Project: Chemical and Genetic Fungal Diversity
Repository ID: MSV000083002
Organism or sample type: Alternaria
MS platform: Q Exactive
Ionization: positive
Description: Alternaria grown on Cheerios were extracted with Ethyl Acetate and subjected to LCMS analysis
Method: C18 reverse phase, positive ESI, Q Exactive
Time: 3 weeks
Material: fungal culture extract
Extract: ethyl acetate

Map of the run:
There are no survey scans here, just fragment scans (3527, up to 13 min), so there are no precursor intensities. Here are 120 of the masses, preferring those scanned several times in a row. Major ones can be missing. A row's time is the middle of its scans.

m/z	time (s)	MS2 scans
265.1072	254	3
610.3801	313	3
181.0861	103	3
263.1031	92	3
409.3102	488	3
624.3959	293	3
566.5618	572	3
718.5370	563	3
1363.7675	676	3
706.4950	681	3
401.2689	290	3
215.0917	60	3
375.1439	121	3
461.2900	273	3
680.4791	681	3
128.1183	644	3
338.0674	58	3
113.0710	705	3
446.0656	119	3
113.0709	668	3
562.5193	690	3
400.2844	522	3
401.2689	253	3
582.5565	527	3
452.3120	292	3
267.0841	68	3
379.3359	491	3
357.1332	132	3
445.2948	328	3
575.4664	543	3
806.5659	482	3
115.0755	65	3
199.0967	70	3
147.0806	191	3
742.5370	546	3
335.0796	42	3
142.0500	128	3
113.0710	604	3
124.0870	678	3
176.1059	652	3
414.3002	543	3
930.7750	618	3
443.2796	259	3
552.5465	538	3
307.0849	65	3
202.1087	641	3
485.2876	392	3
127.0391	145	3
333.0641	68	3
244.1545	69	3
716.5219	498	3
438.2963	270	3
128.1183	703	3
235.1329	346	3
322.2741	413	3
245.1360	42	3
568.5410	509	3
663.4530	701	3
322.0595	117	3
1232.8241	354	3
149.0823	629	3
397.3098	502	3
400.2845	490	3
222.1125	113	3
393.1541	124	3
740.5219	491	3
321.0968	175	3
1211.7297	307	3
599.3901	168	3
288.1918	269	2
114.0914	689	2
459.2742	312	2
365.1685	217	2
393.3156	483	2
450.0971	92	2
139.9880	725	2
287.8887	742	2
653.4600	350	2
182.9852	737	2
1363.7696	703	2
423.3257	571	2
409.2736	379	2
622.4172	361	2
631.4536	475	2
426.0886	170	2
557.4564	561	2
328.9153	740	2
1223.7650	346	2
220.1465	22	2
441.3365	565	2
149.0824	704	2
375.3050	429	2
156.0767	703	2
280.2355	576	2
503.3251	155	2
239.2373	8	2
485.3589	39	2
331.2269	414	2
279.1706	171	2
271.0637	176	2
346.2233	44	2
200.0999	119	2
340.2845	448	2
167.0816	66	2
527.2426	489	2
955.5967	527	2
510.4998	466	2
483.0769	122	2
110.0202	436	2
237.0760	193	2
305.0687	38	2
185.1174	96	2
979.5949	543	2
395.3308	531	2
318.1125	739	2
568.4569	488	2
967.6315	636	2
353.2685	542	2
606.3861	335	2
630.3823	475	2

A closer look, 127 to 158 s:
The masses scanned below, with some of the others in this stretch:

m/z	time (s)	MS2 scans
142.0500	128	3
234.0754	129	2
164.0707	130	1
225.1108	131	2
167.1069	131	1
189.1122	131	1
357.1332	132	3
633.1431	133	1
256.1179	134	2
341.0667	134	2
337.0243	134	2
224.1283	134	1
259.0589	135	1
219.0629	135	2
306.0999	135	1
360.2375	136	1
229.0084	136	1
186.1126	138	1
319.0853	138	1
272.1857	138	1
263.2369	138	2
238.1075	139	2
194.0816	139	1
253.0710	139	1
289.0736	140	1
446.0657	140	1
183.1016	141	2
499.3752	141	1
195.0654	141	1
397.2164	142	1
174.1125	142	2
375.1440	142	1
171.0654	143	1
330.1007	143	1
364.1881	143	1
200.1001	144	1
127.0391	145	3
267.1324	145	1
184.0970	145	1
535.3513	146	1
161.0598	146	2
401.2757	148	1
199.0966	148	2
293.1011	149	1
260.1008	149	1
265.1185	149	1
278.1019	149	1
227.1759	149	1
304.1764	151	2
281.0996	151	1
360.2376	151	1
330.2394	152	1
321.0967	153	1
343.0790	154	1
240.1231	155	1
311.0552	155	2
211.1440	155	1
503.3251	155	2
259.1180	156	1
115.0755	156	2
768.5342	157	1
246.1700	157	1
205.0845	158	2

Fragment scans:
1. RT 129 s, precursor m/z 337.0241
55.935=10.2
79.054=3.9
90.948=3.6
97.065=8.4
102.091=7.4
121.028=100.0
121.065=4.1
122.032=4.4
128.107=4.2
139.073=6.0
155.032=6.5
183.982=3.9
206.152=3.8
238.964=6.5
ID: Low-mass fragments fit 102.091 C5H12NO+, 97.065 C6H9O+. No confident formula. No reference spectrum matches.

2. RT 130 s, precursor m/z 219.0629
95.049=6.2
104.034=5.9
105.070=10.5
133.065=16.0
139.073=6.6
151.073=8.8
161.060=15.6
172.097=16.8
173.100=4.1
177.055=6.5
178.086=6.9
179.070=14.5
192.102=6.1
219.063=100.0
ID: Low-mass fragments fit 105.070 C8H9+, 104.034 C3H6NO3+, 95.049 C6H7O+. No confident formula. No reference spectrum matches.

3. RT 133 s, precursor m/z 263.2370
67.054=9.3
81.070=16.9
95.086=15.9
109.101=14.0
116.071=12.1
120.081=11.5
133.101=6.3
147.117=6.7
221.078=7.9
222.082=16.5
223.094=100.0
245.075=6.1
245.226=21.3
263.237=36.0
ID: Mass differences fit H2O to 245.226. Low-mass fragments fit 147.117 C11H15+, 133.101 C10H13+, 109.101 C8H13+, 95.086 C7H11+, 81.070 C6H9+, 67.054 C5H7+. No confident formula. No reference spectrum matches.

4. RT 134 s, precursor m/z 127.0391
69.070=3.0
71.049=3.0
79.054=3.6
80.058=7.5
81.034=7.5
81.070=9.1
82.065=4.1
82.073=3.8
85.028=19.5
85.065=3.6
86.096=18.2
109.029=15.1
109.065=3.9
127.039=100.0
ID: Mass differences fit H2O to 109.029, C2H2O to 85.028, CH2O2 to 81.034. Low-mass fragments fit 109.029 C6H5O2+, 85.028 C4H5O2+, 81.034 C5H5O+, 79.054 C6H7+, 71.049 C4H7O+. No confident formula. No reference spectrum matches.

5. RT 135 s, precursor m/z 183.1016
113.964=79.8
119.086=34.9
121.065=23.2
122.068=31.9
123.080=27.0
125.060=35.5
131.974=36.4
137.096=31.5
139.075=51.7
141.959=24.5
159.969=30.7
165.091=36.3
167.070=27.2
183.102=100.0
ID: Ion C10H15O3+, likely [M+H]+ of C10H14O3; structure open. Confidence 0.77.
Fragment ions: 183.102 C10H15O3+ (precursor) | 167.070 C9H11O3+ (loss of CH4) | 165.091 C10H13O2+ (loss of H2O) | 139.075 C8H11O2+ (loss of C2H4O) | 137.096 C9H13O+ (loss of CH2O2) | 125.060 C7H9O2+ (loss of C3H6O) | 123.080 C8H11O+ (loss of C2H4O2) | 121.065 C8H9O+ (loss of C2H6O2) | 119.086 C9H11+ (loss of CH2O2 + H2O)
Ranked candidates for C10H14O3 [M+H]+: Ramulosin, CC1CC2CCCC(O)=C2C(=O)O1, p=0.10 | something else, p=0.90

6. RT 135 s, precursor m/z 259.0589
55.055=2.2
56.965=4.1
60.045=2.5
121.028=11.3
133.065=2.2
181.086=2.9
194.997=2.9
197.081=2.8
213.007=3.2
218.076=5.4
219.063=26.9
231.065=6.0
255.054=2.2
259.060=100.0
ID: Best ion formula, uncertain: C14H11O5+. This scan alone may not settle the call.

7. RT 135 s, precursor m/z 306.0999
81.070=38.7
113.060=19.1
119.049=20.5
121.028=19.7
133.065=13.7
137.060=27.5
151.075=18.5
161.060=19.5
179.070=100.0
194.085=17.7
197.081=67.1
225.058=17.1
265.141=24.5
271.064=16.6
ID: Ion C12H20NO6S+, likely [M+NH4]+ of C12H16O6S; structure open. Confidence 0.84.
Fragment ions: 271.064 C12H15O5S+ (loss of H2O + NH3) | 225.058 C11H13O3S+ | 197.081 C10H13O4+ | 194.085 C7H16NO3S+ | 179.070 C10H11O3+ | 161.060 C10H9O2+ | 151.075 C9H11O2+ | 137.060 C8H9O2+ | 133.065 C9H9O+ | 121.028 C7H5O2+ | 119.049 C8H7O+ | 113.060 C6H9O2+ | 81.070 C6H9+

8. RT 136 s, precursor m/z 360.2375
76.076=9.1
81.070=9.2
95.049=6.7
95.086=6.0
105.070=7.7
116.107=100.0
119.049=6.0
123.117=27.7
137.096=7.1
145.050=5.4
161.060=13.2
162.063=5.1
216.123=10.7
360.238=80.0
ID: Ion C18H34NO6+, likely [M+H]+ of C18H33NO6; structure open. This scan alone may not settle the call. Confidence 0.82.
Fragment ions: 360.238 C18H34NO6+ (precursor) | 216.123 C10H18NO4+ | 161.060 C10H9O2+ | 145.050 C6H9O4+ | 137.096 C9H13O+ | 123.117 C9H15+ | 119.049 C8H7O+ | 116.107 C6H14NO+ | 105.070 C8H9+ | 95.086 C7H11+ | 95.049 C6H7O+ | 81.070 C6H9+ | 76.076 C3H10NO+

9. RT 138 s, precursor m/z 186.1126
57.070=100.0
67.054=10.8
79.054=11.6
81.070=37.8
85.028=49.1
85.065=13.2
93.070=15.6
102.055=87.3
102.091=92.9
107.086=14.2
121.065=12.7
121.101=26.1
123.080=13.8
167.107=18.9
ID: Ion C9H16NO3+, likely [M+H]+ of C9H15NO3; structure open. Confidence 0.81.
Fragment ions: 123.080 C8H11O+ (loss of CH5NO2) | 121.065 C8H9O+ | 107.086 C8H11+ (loss of CH5NO3) | 102.091 C5H12NO+ (loss of C4H4O2) | 102.055 C4H8NO2+ (loss of C5H8O) | 93.070 C7H9+ (loss of C2H7NO3) | 85.065 C5H9O+ | 85.028 C4H5O2+ | 81.070 C6H9+ | 79.054 C6H7+ | 67.054 C5H7+ | 57.070 C4H9+
Ranked candidates for C9H15NO3 [M+H]+: CC(=O)CC(=O)NC(=O)CC(C)C (in silico), p=0.07 | 2-methyl-N-(3-oxobutanoyl)butanamide, CCC(C)C(=O)NC(=O)CC(C)=O, p=0.06 | N-(3-oxobutanoyl)pentanamide, CCCCC(=O)NC(=O)CC(C)=O, p=0.04 | something else, p=0.83

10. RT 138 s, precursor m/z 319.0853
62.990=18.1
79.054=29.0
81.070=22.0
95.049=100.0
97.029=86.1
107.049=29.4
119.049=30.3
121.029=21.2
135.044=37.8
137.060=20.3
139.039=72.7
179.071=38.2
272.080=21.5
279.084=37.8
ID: Best ion formula, uncertain: C13H19O7S+. Confidence 0.63.
Fragment ions: 179.071 C10H11O3+ | 139.039 C7H7O3+ | 137.060 C8H9O2+ | 135.044 C8H7O2+ | 121.029 C7H5O2+ | 119.049 C8H7O+ | 107.049 C7H7O+ | 97.029 C5H5O2+ | 95.049 C6H7O+ | 81.070 C6H9+ | 79.054 C6H7+ | 62.990 CH3OS+

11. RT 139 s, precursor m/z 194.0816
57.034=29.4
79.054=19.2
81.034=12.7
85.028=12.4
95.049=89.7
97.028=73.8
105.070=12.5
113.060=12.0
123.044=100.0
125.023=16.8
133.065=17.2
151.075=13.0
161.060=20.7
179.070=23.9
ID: Best ion formula, uncertain: C10H12NO3+. This scan alone may not settle the call. Confidence 0.88.
Fragment ions: 151.075 C9H11O2+ (loss of HNCO) | 133.065 C9H9O+ (loss of CH3NO2) | 125.023 C6H5O3+ (loss of C4H7N) | 123.044 C7H7O2+ (loss of C3H5NO) | 113.060 C6H9O2+ (loss of C4H3NO) | 105.070 C8H9+ (loss of C2H3NO3) | 97.028 C5H5O2+ (loss of C5H7NO) | 95.049 C6H7O+ (loss of C4H5NO2) | 85.028 C4H5O2+ | 81.034 C5H5O+ | 79.054 C6H7+ | 57.034 C3H5O+

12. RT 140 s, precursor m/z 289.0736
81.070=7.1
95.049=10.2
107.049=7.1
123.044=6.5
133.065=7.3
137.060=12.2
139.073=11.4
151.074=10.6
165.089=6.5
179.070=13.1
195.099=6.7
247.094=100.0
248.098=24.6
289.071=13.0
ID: Best ion formula, uncertain: C12H17O6S+. Some main peaks are unassigned, so the spectrum may be mixed.

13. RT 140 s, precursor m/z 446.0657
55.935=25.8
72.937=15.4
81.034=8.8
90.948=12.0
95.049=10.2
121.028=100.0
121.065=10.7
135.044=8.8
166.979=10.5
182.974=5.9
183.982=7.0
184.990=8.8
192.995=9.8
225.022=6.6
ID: Low-mass fragments fit 121.065 C8H9O+, 95.049 C6H7O+, 81.034 C5H5O+. Candidate ion formulas, none certain: C19H16N3O8S+, score 0.21. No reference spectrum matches.

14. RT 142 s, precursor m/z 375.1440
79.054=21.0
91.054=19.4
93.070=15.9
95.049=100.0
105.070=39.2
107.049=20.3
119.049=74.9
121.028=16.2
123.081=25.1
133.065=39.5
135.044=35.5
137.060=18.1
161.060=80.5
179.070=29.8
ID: Best ion formula, uncertain: C20H23O7+. Confidence 0.81.
Fragment ions: 179.070 C10H11O3+ | 161.060 C10H9O2+ | 137.060 C8H9O2+ | 135.044 C8H7O2+ | 133.065 C9H9O+ | 123.081 C8H11O+ | 121.028 C7H5O2+ | 119.049 C8H7O+ | 107.049 C7H7O+ | 105.070 C8H9+ | 95.049 C6H7O+ | 93.070 C7H9+ | 91.054 C7H7+ | 79.054 C6H7+

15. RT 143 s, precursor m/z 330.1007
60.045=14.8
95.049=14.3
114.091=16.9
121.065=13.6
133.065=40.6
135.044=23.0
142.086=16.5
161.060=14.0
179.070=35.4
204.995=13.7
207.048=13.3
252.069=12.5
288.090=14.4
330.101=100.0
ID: Composition C14H20NO6S+; not identified further. Confidence 0.95.
Fragment ions: 330.101 C14H20NO6S+ (precursor) | 288.090 C12H18NO5S+ (loss of C2H2O) | 252.069 C12H14NO3S+ (loss of C2H6O3) | 207.048 C11H11O2S+ | 179.070 C10H11O3+ | 161.060 C10H9O2+ | 142.086 C7H12NO2+ | 135.044 C8H7O2+ | 133.065 C9H9O+ | 121.065 C8H9O+ | 114.091 C6H12NO+ | 95.049 C6H7O+ | 60.045 C2H6NO+

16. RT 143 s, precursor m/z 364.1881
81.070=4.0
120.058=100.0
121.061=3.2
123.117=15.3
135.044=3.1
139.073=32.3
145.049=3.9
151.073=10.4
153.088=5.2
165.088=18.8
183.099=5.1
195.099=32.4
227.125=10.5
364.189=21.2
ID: Ion C17H31ClNO5+, likely [M+H]+ of C17H30ClNO5; structure open. Confidence 0.77.
Fragment ions: 364.189 C17H31ClNO5+ (precursor) | 123.117 C9H15+ | 120.058 C5H11ClN+
Ranked candidates for C17H30ClNO5 [M+H]+: CC1(C)CC(OC(=O)CCC(=O)OCCO)CC(C)(C)N1CCCl (in silico), p=0.18 | something else, p=0.82

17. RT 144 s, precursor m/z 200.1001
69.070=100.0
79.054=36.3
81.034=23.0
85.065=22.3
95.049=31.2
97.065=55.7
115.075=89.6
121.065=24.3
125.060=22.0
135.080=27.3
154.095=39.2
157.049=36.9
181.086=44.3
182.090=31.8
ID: Ion C10H15O4+, likely [M+H]+ of C10H14O4; structure open. The selected precursor is its M+1 isotope peak. Confidence 0.89.

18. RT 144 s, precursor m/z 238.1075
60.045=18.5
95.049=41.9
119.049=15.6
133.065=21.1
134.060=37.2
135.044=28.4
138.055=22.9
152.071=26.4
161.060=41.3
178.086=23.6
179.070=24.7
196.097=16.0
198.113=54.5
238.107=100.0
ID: Composition C12H16NO4+; not identified further. Confidence 0.99.
Fragment ions: 238.107 C12H16NO4+ (precursor) | 196.097 C10H14NO3+ (loss of C2H2O) | 179.070 C10H11O3+ (loss of C2H5NO) | 178.086 C10H12NO2+ (loss of C2H4O2) | 161.060 C10H9O2+ (loss of C2H7NO2) | 152.071 C8H10NO2+ (loss of C4H6O2) | 138.055 C7H8NO2+ | 135.044 C8H7O2+ | 134.060 C8H8NO+ | 133.065 C9H9O+ | 119.049 C8H7O+ | 95.049 C6H7O+ | 60.045 C2H6NO+

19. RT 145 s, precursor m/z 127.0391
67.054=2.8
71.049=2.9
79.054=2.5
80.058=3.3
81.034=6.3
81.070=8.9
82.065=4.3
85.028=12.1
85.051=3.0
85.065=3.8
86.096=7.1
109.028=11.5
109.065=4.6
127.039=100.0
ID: Mass differences fit H2O to 109.028, C2H2O to 85.028, CH2O2 to 81.034. Low-mass fragments fit 109.028 C6H5O2+, 85.028 C4H5O2+, 81.034 C5H5O+, 79.054 C6H7+, 71.049 C4H7O+, 67.054 C5H7+. No confident formula. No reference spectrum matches.

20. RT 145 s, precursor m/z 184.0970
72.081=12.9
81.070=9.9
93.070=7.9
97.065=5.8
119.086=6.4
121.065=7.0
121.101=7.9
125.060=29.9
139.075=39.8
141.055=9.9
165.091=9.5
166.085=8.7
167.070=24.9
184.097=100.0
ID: Ion C9H14NO3+, likely [M+H]+ of C9H13NO3; structure open. Confidence 0.92.
Fragment ions: 184.097 C9H14NO3+ (precursor) | 167.070 C9H11O3+ (loss of NH3) | 141.055 C7H9O3+ (loss of C2H5N) | 139.075 C8H11O2+ (loss of CH3NO) | 125.060 C7H9O2+ (loss of C2H5NO) | 121.065 C8H9O+ (loss of CH5NO2) | 97.065 C6H9O+ (loss of C3H5NO2) | 93.070 C7H9+ (loss of C2H5NO3) | 81.070 C6H9+ | 72.081 C4H10N+
Ranked candidates for C9H13NO3 [M+H]+: 3-Aipta, CC(=O)C1=C(O)C(C(C)C)NC1=O, p=0.20 | something else, p=0.80

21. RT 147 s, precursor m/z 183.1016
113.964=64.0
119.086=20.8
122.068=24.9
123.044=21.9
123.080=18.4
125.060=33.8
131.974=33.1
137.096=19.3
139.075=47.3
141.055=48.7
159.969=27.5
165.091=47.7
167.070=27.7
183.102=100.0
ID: Ion C10H15O3+, likely [M+H]+ of C10H14O3; structure open. Confidence 0.78.
Fragment ions: 183.102 C10H15O3+ (precursor) | 167.070 C9H11O3+ (loss of CH4) | 165.091 C10H13O2+ (loss of H2O) | 141.055 C7H9O3+ (loss of C3H6) | 139.075 C8H11O2+ (loss of C2H4O) | 137.096 C9H13O+ (loss of CH2O2) | 125.060 C7H9O2+ (loss of C3H6O) | 123.080 C8H11O+ (loss of C2H4O2) | 123.044 C7H7O2+ (loss of C3H8O) | 119.086 C9H11+ (loss of CH2O2 + H2O)
Ranked candidates for C10H14O3 [M+H]+: Ramulosin, CC1CC2CCCC(O)=C2C(=O)O1, p=0.10 | something else, p=0.90

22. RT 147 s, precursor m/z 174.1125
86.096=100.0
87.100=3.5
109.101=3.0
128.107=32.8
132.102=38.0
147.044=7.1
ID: Neutral formula C8H15NO3 ([M+H]+); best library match N-acetyl-l-leucine, SMILES CC(=O)NC(CC(C)C)C(=O)O. Ambiguous: N-Acetyl-D-allo-isoleucine (CCC(C)C(N=C(C)O)C(=O)O) fits too.
Fragment ions: 132.102 C6H14NO2+ (loss of C2H2O) | 128.107 C7H14NO+ (loss of CH2O2) | 86.096 C5H12N+ (loss of C3H4O3)

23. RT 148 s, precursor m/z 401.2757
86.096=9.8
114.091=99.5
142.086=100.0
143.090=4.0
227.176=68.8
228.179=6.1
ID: Ion C19H37N4O5+, likely [M+H]+ of C19H36N4O5; structure open. This ion alone may not settle the call. Confidence 0.72.
Fragment ions: 227.176 C12H23N2O2+ | 142.086 C7H12NO2+ | 114.091 C6H12NO+ | 86.096 C5H12N+

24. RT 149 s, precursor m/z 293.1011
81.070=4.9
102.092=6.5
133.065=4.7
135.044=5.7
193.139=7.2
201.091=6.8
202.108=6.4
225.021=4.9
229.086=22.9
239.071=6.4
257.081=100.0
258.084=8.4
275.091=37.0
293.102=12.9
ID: Formula C15H16O6, ion [M+H]+. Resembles Altenuene (COc1cc(O)c2c(c1)C1=CC(O)C(O)CC1(C)OC2=O) but not peak for peak; possibly an isomer.
Fragment ions: 293.102 C15H17O6+ (precursor) | 275.091 C15H15O5+ (loss of H2O) | 257.081 C15H13O4+ (loss of 2 H2O) | 239.071 C15H11O3+ (loss of 3 H2O) | 229.086 C14H13O3+ (loss of CH2O2 + H2O)

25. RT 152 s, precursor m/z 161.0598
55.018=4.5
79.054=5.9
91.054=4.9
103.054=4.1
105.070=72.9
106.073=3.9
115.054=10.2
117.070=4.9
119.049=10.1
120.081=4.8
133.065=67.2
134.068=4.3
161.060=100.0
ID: Composition C10H9O2+; not identified further. Confidence 1.00.
Fragment ions: 161.060 C10H9O2+ (precursor) | 133.065 C9H9O+ (loss of CO) | 119.049 C8H7O+ (loss of C2H2O) | 117.070 C9H9+ (loss of CO2) | 115.054 C9H7+ (loss of CH2O2) | 105.070 C8H9+ (loss of C2O2) | 103.054 C8H7+ (loss of C2H2O2) | 91.054 C7H7+ (loss of C3H2O2) | 79.054 C6H7+ (loss of C4H2O2) | 55.018 C3H3O+

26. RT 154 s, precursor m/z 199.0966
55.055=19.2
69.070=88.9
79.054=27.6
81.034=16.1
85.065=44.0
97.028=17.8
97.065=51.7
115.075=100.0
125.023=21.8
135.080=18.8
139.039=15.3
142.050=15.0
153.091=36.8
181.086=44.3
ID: Composition C10H15O4+; not identified further. Confidence 1.00.
Fragment ions: 181.086 C10H13O3+ (loss of H2O) | 153.091 C9H13O2+ (loss of CH2O2) | 139.039 C7H7O3+ (loss of C3H8O) | 135.080 C9H11O+ (loss of CH2O2 + H2O) | 125.023 C6H5O3+ (loss of C4H10O) | 115.075 C6H11O2+ (loss of C4H4O2) | 97.065 C6H9O+ | 97.028 C5H5O2+ | 85.065 C5H9O+ | 81.034 C5H5O+ | 79.054 C6H7+ | 69.070 C5H9+ | 55.055 C4H7+

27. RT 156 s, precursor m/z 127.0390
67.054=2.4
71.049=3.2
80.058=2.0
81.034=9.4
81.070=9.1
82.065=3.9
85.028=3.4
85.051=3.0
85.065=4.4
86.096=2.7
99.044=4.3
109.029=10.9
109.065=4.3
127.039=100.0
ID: Mass differences fit H2O to 109.029, CO to 99.044, C2H2O to 85.028, CH2O2 to 81.034. Low-mass fragments fit 109.029 C6H5O2+, 99.044 C5H7O2+, 85.028 C4H5O2+, 81.034 C5H5O+, 71.049 C4H7O+, 67.054 C5H7+. No confident formula. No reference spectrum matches.

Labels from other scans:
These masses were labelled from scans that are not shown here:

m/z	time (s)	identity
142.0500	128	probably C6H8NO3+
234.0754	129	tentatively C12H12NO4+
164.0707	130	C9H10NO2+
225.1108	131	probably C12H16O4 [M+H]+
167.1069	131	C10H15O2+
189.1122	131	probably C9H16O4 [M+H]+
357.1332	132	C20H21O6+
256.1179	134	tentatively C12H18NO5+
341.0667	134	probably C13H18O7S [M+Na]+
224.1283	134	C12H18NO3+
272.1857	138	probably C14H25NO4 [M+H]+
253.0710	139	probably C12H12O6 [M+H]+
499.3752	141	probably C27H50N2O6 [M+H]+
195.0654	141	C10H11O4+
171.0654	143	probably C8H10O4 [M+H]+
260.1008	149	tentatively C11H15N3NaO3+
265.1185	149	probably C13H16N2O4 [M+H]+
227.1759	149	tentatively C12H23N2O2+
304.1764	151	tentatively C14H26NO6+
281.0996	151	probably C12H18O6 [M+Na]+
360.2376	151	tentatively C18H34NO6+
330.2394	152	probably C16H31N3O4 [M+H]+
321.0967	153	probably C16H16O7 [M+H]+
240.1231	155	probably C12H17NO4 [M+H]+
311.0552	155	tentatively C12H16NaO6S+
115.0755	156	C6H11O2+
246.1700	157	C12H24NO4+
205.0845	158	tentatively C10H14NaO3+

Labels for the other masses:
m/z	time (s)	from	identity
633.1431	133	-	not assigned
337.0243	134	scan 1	not assigned
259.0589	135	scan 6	tentatively C14H11O5+
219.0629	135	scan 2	not assigned
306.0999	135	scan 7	probably C12H16O6S [M+NH4]+
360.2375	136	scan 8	probably C18H33NO6 [M+H]+
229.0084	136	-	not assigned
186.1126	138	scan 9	probably C9H15NO3 [M+H]+
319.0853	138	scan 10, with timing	probably [M+H]+ of the molecule that gives 341.0667 (C13H18O7S)
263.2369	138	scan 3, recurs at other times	not assigned (perhaps background, or a peak's tail)
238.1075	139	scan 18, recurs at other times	C12H16NO4+ (perhaps background, or a peak's tail)
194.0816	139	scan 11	tentatively C10H12NO3+
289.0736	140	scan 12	tentatively C12H17O6S+ (the spectrum may be mixed)
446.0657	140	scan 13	not assigned
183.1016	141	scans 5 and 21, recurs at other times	probably C10H14O3 [M+H]+ (perhaps background, or a peak's tail)
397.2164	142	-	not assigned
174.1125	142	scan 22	putatively N-acetyl-l-leucine or an isomer, C8H15NO3 [M+H]+
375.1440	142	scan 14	tentatively C20H23O7+
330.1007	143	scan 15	C14H20NO6S+
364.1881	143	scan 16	probably C17H30ClNO5 [M+H]+
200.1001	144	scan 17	perhaps an isotope peak of C10H15O4+
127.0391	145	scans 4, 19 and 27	not assigned
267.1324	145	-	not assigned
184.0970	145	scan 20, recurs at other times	probably C9H13NO3 [M+H]+ (perhaps background, or a peak's tail)
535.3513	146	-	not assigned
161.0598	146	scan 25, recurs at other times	C10H9O2+ (perhaps background, or a peak's tail)
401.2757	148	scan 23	probably C19H36N4O5 [M+H]+
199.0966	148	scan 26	C10H15O4+
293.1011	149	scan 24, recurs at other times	tentatively Altenuene or an isomer, C15H16O6 [M+H]+ (perhaps background, or a peak's tail)
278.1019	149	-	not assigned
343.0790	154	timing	probably [M+Na]+ of the molecule that gives 321.0967 (C16H16O7)
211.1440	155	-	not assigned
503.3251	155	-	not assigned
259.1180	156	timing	probably [M+H]+ of the molecule that gives 281.0996 (C12H18O6)
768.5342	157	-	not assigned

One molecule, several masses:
- At 134 s, 2 masses probably come from one molecule, C13H18O7S: 341.0667 [M+Na]+ and 319.0853 [M+H]+.
- At 151 s, 2 masses probably come from one molecule, C12H18O6: 281.0996 [M+Na]+ and 259.1180 [M+H]+.
- At 153 s, 2 masses probably come from one molecule, C16H16O7: 321.0967 [M+H]+ and 343.0790 [M+Na]+.